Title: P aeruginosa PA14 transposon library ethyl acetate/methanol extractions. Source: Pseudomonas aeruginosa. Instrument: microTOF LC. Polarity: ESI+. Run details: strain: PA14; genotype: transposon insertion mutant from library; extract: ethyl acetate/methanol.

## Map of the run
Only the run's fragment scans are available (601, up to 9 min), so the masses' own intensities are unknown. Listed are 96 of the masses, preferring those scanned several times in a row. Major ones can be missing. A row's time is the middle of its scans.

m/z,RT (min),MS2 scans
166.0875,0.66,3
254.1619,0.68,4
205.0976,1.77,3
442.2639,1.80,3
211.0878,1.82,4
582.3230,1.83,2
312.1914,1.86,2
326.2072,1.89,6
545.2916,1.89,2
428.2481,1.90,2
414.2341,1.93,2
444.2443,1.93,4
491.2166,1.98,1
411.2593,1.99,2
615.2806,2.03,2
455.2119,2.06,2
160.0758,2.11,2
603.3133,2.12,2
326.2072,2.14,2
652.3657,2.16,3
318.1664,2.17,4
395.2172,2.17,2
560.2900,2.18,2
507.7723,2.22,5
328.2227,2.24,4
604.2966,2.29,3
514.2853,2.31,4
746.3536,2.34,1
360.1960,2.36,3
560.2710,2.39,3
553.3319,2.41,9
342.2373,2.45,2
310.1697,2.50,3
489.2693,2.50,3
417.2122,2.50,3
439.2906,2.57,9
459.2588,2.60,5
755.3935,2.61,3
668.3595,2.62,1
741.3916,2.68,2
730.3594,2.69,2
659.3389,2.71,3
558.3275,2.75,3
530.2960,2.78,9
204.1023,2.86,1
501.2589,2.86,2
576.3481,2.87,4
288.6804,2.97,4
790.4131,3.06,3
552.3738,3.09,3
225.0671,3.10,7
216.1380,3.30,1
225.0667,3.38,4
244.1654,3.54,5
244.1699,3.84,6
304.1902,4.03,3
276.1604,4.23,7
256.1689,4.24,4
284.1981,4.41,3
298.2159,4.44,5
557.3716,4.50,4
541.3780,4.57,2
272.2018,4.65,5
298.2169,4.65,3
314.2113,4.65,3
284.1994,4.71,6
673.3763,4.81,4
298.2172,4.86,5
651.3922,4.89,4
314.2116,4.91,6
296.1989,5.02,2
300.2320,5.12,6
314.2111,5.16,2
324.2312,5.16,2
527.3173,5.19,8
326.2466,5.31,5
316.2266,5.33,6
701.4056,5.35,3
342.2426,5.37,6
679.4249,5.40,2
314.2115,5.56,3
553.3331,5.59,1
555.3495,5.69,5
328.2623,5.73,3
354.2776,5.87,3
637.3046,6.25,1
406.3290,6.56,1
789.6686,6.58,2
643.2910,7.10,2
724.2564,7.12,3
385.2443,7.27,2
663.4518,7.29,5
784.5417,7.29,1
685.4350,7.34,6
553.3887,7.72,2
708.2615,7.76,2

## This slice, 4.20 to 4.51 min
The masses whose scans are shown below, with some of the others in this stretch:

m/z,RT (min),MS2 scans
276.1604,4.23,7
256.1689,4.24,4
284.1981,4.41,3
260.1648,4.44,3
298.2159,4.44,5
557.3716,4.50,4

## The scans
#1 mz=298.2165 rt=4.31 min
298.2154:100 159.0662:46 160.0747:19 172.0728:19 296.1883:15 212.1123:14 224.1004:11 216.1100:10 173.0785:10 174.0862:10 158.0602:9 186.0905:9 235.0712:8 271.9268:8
C20H28NO+; most likely C20H27NO as [M+H]+. No structure assigned.

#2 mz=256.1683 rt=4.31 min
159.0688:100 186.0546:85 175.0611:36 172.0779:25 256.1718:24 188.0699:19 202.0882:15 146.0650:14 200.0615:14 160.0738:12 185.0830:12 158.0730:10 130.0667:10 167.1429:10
Ion formula C17H22NO+; adduct and structure open. Possibly formed in the source. Much of the strong signal is not assigned to this ion.

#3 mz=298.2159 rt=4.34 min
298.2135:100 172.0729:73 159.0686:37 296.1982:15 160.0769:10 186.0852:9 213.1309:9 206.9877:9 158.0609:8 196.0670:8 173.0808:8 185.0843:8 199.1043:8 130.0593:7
Best ion formula, uncertain: C20H28NO+. A better scan would help confirm this.

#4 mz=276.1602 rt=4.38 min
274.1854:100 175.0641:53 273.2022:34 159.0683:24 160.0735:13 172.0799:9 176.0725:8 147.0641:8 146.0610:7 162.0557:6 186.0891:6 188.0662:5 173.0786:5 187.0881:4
Ion formula C16H22NO3+; adduct and structure open. A better scan would help confirm this. Much of the strong signal is not assigned to this ion.

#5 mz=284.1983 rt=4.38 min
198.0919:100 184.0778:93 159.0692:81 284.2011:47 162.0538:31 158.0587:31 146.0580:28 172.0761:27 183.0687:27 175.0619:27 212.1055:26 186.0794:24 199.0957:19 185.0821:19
C19H26NO+; most likely C19H25NO as [M+H]+. No structure assigned. Confidence 0.71.
Peak formulas, by exact mass: m/z 284.2011 precursor; m/z 212.1055 C14H14NO+; m/z 198.0919 C13H12NO+; m/z 184.0778 C12H10NO+; m/z 172.0761 C11H10NO+; m/z 158.0587 C10H8NO+

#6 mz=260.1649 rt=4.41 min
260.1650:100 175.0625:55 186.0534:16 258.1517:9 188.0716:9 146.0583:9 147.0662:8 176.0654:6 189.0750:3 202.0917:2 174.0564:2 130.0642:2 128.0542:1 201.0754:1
C16H22NO2+; most likely C16H21NO2 as [M+H]+. No structure assigned. Confidence 0.78.
Peak formulas, by exact mass: m/z 260.1650 precursor; m/z 188.0716 C11H10NO2+; m/z 146.0583 C9H8NO+
Candidates for C16H21NO2 [M+H]+, with the chance of each: 2-heptyl-3-hydroxy-4(1H)-Quinolone, CCCCCCCc1nc2ccccc2c(O)c1O 0.39; other 0.61

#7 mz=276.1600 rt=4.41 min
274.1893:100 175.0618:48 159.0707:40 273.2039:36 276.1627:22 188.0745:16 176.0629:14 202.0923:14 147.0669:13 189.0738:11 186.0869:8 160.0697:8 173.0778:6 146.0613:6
C16H22NO3+; most likely C16H21NO3 as [M+H]+. No structure assigned. Much of the strong signal is not assigned to this ion.

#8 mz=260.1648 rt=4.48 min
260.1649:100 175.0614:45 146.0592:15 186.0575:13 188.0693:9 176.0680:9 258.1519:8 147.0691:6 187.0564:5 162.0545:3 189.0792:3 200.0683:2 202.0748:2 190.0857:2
C16H22NO2+; most likely C16H21NO2 as [M+H]+. No structure assigned. Confidence 0.77.
Peak formulas, by exact mass: m/z 260.1649 precursor; m/z 190.0857 C11H12NO2+; m/z 188.0693 C11H10NO2+; m/z 162.0545 C9H8NO2+; m/z 146.0592 C9H8NO+
Candidates for C16H21NO2 [M+H]+, with the chance of each: 2-heptyl-3-hydroxy-4(1H)-Quinolone, CCCCCCCc1nc2ccccc2c(O)c1O 0.38; other 0.62

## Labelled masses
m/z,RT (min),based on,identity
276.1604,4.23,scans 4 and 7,probably C16H21NO3 [M+H]+ (the spectrum may be mixed)
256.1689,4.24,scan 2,probably C17H22NO+ (the spectrum may be mixed)
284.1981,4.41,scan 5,probably C19H25NO [M+H]+
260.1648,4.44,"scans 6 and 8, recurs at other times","probably C16H21NO2 [M+H]+ (perhaps background, or a peak's tail)"
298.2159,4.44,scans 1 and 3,probably C20H27NO [M+H]+
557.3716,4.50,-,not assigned